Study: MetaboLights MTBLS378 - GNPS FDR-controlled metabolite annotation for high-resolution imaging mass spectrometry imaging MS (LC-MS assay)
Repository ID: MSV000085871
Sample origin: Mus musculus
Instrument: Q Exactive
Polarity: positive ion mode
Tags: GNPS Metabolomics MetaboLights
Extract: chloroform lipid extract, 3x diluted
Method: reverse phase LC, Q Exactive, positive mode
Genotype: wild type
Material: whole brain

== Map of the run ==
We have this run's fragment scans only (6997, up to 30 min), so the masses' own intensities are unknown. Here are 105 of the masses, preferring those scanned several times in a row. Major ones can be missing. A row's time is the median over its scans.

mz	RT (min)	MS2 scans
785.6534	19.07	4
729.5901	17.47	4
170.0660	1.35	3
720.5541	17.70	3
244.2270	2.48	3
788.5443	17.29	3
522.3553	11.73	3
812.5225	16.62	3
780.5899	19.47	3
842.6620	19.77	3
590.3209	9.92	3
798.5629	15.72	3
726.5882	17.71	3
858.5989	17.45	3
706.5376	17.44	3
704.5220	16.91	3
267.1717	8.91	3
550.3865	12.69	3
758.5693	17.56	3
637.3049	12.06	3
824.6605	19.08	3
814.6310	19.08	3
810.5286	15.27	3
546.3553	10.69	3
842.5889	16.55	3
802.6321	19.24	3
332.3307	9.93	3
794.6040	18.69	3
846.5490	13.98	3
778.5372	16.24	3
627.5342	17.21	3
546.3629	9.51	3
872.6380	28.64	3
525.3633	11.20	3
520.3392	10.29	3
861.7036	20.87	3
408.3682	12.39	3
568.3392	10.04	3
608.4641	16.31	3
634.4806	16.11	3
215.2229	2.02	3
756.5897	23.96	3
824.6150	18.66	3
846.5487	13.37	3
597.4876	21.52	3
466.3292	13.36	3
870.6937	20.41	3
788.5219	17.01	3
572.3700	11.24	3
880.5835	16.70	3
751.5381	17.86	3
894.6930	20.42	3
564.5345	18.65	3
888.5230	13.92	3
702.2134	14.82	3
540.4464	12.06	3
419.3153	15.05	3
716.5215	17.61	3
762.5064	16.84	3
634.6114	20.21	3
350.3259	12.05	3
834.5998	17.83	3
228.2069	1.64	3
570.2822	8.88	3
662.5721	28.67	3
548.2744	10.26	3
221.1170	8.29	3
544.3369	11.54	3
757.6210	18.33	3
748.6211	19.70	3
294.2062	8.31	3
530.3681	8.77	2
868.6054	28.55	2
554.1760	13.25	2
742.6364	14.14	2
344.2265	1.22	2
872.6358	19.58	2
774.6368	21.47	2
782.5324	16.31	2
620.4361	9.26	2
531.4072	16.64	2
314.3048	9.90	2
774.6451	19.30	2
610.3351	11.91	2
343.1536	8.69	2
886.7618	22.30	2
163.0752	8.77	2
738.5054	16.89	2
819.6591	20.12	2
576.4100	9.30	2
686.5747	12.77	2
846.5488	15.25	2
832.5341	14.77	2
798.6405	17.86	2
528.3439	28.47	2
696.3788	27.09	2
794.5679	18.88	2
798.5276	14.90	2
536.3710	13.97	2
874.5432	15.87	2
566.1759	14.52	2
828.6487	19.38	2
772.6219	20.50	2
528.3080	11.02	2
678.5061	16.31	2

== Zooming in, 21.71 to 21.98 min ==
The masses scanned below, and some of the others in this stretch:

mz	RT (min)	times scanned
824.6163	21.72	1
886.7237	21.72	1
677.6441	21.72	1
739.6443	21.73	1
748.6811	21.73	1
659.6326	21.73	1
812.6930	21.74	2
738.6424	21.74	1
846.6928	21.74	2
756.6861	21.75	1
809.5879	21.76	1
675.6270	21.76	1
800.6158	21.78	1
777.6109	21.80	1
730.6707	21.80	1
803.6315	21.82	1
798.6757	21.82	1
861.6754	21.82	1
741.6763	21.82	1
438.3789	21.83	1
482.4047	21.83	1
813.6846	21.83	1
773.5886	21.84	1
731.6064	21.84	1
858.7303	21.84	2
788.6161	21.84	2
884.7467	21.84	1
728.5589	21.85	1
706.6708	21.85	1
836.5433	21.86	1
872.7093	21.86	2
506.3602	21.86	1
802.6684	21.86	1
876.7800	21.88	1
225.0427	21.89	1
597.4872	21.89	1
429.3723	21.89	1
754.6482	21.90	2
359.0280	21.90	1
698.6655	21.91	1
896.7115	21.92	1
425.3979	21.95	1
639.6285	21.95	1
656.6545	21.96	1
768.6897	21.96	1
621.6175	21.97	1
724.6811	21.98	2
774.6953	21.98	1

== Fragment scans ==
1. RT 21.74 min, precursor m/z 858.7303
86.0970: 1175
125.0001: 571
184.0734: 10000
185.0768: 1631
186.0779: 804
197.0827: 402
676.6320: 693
Level 3: PC O-42:1 | C50H100NO7P | [M+H]+.
Peak formulas, by exact mass: m/z 86.0970 C5H12N+; m/z 125.0001 C2H6O4P+

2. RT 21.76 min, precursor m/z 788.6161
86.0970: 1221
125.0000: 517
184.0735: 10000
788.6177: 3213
Level 3: PC 36:1 | C44H86NO8P | [M+H]+.
Peak formulas, by exact mass: m/z 86.0970 C5H12N+; m/z 125.0000 C2H6O4P+; m/z 788.6177 C44H87NO8P+ (precursor)

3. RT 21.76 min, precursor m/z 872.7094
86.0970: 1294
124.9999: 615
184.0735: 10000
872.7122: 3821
Level 3: PC 42:1 | C50H98NO8P | [M+H]+.
Peak formulas, by exact mass: m/z 86.0970 C5H12N+; m/z 124.9999 C2H6O4P+; m/z 872.7122 C50H99NO8P+ (precursor)

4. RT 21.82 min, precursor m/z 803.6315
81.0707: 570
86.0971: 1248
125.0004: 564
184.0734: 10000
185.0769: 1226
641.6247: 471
Small ions: 86.0971 C5H12N+, 81.0707 C6H9+.

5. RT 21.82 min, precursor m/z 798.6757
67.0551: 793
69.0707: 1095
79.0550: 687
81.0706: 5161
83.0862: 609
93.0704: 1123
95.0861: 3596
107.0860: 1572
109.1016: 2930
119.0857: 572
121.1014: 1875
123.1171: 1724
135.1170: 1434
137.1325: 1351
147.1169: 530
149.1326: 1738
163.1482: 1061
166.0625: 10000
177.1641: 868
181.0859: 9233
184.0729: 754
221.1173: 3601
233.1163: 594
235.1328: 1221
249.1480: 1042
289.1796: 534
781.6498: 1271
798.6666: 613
Small ions: 163.1482 C12H19+, 149.1326 C11H17+, 147.1169 C11H15+, 137.1325 C10H17+, 135.1170 C10H15+, 123.1171 C9H15+, 121.1014 C9H13+, 119.0857 C9H11+, 109.1016 C8H13+, 107.0860 C8H11+, 95.0861 C7H11+, 93.0704 C7H9+, 83.0862 C6H11+, 81.0706 C6H9+, 79.0550 C6H7+, 69.0707 C5H9+, 67.0551 C5H7+.

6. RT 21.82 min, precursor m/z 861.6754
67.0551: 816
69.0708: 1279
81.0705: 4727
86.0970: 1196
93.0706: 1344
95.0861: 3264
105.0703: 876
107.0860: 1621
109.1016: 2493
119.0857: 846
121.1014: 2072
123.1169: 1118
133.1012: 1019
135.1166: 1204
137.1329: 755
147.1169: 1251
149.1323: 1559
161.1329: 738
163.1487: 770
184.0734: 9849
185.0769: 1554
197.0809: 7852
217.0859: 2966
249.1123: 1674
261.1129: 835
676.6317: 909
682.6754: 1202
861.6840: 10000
Small ions: 163.1487 C12H19+, 161.1329 C12H17+, 147.1169 C11H15+, 137.1329 C10H17+, 133.1012 C10H13+, 123.1169 C9H15+, 121.1014 C9H13+, 119.0857 C9H11+, 109.1016 C8H13+, 107.0860 C8H11+, 105.0703 C8H9+, 95.0861 C7H11+, 93.0706 C7H9+, 86.0970 C5H12N+, 81.0705 C6H9+, 69.0708 C5H9+, 67.0551 C5H7+.

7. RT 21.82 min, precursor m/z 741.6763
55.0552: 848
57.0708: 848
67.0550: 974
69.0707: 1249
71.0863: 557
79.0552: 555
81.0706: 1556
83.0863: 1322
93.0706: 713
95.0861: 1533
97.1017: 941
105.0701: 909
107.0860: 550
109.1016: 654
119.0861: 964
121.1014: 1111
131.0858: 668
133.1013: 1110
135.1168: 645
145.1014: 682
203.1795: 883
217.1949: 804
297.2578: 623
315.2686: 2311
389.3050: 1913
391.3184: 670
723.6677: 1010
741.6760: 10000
Tentative composition C49H89O4+.
Peak formulas, by exact mass: m/z 55.0552 C4H7+; m/z 57.0708 C4H9+; m/z 67.0550 C5H7+; m/z 69.0707 C5H9+; m/z 71.0863 C5H11+; m/z 79.0552 C6H7+; m/z 81.0706 C6H9+; m/z 83.0863 C6H11+; m/z 93.0706 C7H9+; m/z 95.0861 C7H11+; m/z 97.1017 C7H13+; m/z 105.0701 C8H9+; m/z 107.0860 C8H11+; m/z 109.1016 C8H13+; m/z 119.0861 C9H11+; m/z 121.1014 C9H13+; m/z 131.0858 C10H11+; m/z 133.1013 C10H13+; m/z 135.1168 C10H15+; m/z 145.1014 C11H13+; m/z 203.1795 C15H23+; m/z 297.2578 C22H33+; m/z 315.2686 C22H35O+; m/z 389.3050 C25H41O3+; m/z 723.6677 C49H87O3+ (loss of H2O); m/z 741.6760 C49H89O4+ (precursor)

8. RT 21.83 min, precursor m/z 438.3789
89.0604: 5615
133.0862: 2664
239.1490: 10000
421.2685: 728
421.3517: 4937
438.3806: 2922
C23H52NO6+; most likely C23H48O6 as [M+NH4]+. No structure assigned. Likely class: Organooxygen compounds.
Peak formulas, by exact mass: m/z 239.1490 C10H23O6+ (loss of C13H29N); m/z 438.3806 C23H52NO6+ (precursor)
Ranked candidates for C23H48O6 [M+NH4]+: 2-[2-[2-[2-(2-tridecoxyethoxy)ethoxy]ethoxy]ethoxy]ethanol, CCCCCCCCCCCCCOCCOCCOCCOCCOCCO (0.16); CCCCCCCCCCCC(C)OCCOCCOCCOCCOCCO (in silico) (0.08); CC(C)CC(C)CCCC(C)CCOCCOCCOCCOCCOCCO (0.03); something else (0.73)

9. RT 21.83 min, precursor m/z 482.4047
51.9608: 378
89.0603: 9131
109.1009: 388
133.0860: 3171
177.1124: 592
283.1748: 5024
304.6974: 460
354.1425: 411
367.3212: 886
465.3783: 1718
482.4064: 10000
C25H56NO7+; most likely C25H52O7 as [M+NH4]+. No structure assigned. Likely class: Organooxygen compounds.
Peak formulas, by exact mass: m/z 109.1009 C8H13+; m/z 367.3212 C23H43O3+; m/z 482.4064 C25H56NO7+ (precursor)
Ranked candidates for C25H52O7 [M+NH4]+: CCCCCCCCCCCCCOCCOCCOCCOCCOCCOCCO (0.28); CCCCCCCCCCCC(C)OCCOCCOCCOCCOCCOCCO (in silico) (0.06); something else (0.66)

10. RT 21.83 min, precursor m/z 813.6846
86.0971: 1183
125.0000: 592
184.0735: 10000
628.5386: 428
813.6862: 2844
Lipid: SM 42:2;O2 (C47H93N2O6P, [M+H]+).
Peak formulas, by exact mass: m/z 86.0971 C5H12N+; m/z 125.0000 C2H6O4P+; m/z 813.6862 C47H94N2O6P+ (precursor)

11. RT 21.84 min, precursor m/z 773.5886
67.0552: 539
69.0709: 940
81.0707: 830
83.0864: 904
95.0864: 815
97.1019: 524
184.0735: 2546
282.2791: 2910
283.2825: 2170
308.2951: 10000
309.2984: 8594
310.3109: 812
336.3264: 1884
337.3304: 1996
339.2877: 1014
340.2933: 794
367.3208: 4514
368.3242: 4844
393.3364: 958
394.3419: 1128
Small ions: 97.1019 C7H13+, 95.0864 C7H11+, 83.0864 C6H11+, 81.0707 C6H9+, 67.0552 C5H7+.

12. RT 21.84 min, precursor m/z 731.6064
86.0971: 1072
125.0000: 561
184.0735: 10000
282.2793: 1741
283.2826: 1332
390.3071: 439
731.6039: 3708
Fragments are those of a sphingomyelin. Mass fits SM 36:1;O2, C41H83N2O6P, as [M+H]+.
Peak formulas, by exact mass: m/z 86.0971 C5H12N+; m/z 125.0000 C2H6O4P+; m/z 282.2793 C18H36NO+; m/z 731.6039 C41H84N2O6P+ (precursor)

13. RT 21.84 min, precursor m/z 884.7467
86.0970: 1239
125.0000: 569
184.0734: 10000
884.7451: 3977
[M+H]+ of PC O-44:2, C52H102NO7P (rule-based lipid annotation).
Peak formulas, by exact mass: m/z 86.0970 C5H12N+; m/z 125.0000 C2H6O4P+; m/z 884.7451 C52H103NO7P+ (precursor)

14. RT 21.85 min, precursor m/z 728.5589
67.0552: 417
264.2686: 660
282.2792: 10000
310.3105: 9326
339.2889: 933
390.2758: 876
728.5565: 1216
Probably PE O-36:3, C41H78NO7P, as [M+H]+.
Peak formulas, by exact mass: m/z 67.0552 C5H7+; m/z 264.2686 C18H34N+; m/z 282.2792 C18H36NO+; m/z 310.3105 C20H40NO+; m/z 728.5565 C41H79NO7P+ (precursor)

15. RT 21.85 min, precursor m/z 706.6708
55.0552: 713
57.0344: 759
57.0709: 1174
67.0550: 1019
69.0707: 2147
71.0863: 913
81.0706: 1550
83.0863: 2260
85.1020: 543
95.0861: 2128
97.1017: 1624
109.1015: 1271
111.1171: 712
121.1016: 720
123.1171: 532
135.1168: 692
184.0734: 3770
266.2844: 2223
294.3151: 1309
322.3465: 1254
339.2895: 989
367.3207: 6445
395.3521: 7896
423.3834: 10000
Formula candidates: C45H88NO4+, score 0.87. If C45H88NO4+: fragment formulas: 423.3834 C27H51O3+, 395.3521 C25H47O3+, 367.3207 C23H43O3+, 339.2895 C21H39O3+, 266.2844 C18H36N+, 135.1168 C10H15+, 123.1171 C9H15+, 121.1016 C9H13+, 111.1171 C8H15+, 109.1015 C8H13+, 97.1017 C7H13+, 95.0861 C7H11+, 85.1020 C6H13+, 83.0863 C6H11+, 81.0706 C6H9+, 71.0863 C5H11+, 69.0707 C5H9+, 67.0550 C5H7+, 57.0709 C4H9+, 57.0344 C3H5O+, 55.0552 C4H7+.

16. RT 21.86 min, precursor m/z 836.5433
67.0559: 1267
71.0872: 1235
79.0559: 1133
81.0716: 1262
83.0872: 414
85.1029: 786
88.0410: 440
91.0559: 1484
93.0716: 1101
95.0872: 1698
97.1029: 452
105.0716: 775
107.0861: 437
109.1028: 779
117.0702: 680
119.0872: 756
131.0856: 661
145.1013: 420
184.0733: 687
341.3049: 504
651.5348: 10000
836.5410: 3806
[M+H]+ of PS 40:6, C46H78NO10P (rule-based lipid annotation).
Peak formulas, by exact mass: m/z 107.0861 C8H11+; m/z 117.0702 C9H9+; m/z 131.0856 C10H11+; m/z 145.1013 C11H13+; m/z 836.5410 C46H79NO10P+ (precursor)

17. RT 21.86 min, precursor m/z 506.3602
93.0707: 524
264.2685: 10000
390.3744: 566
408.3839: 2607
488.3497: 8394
The ion is C26H53NO6P+.

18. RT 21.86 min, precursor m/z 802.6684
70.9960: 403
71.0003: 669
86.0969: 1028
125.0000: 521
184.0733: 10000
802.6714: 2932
[M+H]+ of PC O-38:1, C46H92NO7P (rule-based lipid annotation).
Peak formulas, by exact mass: m/z 86.0969 C5H12N+; m/z 125.0000 C2H6O4P+; m/z 802.6714 C46H93NO7P+ (precursor)

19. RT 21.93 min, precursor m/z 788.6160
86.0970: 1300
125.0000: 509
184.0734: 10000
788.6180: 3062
Fragments are those of a phosphatidylcholine. Mass fits PC 36:1, C44H86NO8P, as [M+H]+.
Peak formulas, by exact mass: m/z 86.0970 C5H12N+; m/z 125.0000 C2H6O4P+; m/z 788.6180 C44H87NO8P+ (precursor)

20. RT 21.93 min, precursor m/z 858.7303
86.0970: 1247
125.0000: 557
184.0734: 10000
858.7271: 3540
ether phosphatidylcholine; PC O-42:1; C50H100NO7P; [M+H]+.
Peak formulas, by exact mass: m/z 86.0970 C5H12N+; m/z 125.0000 C2H6O4P+; m/z 858.7271 C50H101NO7P+ (precursor)

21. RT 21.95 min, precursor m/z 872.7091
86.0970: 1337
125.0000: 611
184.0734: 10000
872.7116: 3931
Level 3: PC 42:1 | C50H98NO8P | [M+H]+.
Peak formulas, by exact mass: m/z 86.0970 C5H12N+; m/z 125.0000 C2H6O4P+; m/z 872.7116 C50H99NO8P+ (precursor)

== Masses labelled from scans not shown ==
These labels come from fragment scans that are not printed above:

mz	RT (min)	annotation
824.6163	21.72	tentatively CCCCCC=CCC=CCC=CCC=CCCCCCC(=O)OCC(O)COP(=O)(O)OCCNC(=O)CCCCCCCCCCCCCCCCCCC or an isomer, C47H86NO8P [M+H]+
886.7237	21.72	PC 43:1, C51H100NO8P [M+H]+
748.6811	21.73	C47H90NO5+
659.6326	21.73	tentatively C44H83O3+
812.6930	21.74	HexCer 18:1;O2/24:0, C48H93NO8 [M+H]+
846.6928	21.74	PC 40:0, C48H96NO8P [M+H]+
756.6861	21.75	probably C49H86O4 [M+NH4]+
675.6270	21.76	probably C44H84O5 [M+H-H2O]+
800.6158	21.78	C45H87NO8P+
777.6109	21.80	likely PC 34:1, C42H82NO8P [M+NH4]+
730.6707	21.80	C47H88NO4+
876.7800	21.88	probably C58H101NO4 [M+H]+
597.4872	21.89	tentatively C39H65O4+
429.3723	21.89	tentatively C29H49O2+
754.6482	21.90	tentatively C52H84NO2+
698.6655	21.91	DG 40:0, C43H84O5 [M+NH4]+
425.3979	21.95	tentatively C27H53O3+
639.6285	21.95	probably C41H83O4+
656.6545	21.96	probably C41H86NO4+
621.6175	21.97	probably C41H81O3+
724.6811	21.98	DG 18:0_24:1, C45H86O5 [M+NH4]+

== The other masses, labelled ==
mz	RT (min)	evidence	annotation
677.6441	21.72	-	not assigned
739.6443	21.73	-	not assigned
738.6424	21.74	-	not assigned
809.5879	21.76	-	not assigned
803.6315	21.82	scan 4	not assigned
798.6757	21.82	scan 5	not assigned
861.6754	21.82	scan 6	not assigned
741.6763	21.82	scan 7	tentatively C49H89O4+
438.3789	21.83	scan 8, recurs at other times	probably C23H48O6 [M+NH4]+ (perhaps background, or a peak's tail)
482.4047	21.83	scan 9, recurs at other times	probably C25H52O7 [M+NH4]+ (perhaps background, or a peak's tail)
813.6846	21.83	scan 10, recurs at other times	SM 42:2;O2, C47H93N2O6P [M+H]+ (perhaps background, or a peak's tail)
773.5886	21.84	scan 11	not assigned
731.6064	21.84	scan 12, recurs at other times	SM 36:1;O2, C41H83N2O6P [M+H]+ (perhaps background, or a peak's tail)
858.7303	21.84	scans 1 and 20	PC O-42:1, C50H100NO7P [M+H]+
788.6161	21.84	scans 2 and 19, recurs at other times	PC 36:1, C44H86NO8P [M+H]+ (perhaps background, or a peak's tail)
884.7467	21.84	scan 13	PC O-44:2, C52H102NO7P [M+H]+
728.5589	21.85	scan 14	likely PE O-36:3, C41H78NO7P [M+H]+
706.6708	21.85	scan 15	not assigned
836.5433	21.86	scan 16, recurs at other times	PS 40:6, C46H78NO10P [M+H]+ (perhaps background, or a peak's tail)
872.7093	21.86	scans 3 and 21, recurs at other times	PC 42:1, C50H98NO8P [M+H]+ (perhaps background, or a peak's tail)
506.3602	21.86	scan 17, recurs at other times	probably C26H53NO6P+ (perhaps background, or a peak's tail)
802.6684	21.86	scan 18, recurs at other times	PC O-38:1, C46H92NO7P [M+H]+ (perhaps background, or a peak's tail)
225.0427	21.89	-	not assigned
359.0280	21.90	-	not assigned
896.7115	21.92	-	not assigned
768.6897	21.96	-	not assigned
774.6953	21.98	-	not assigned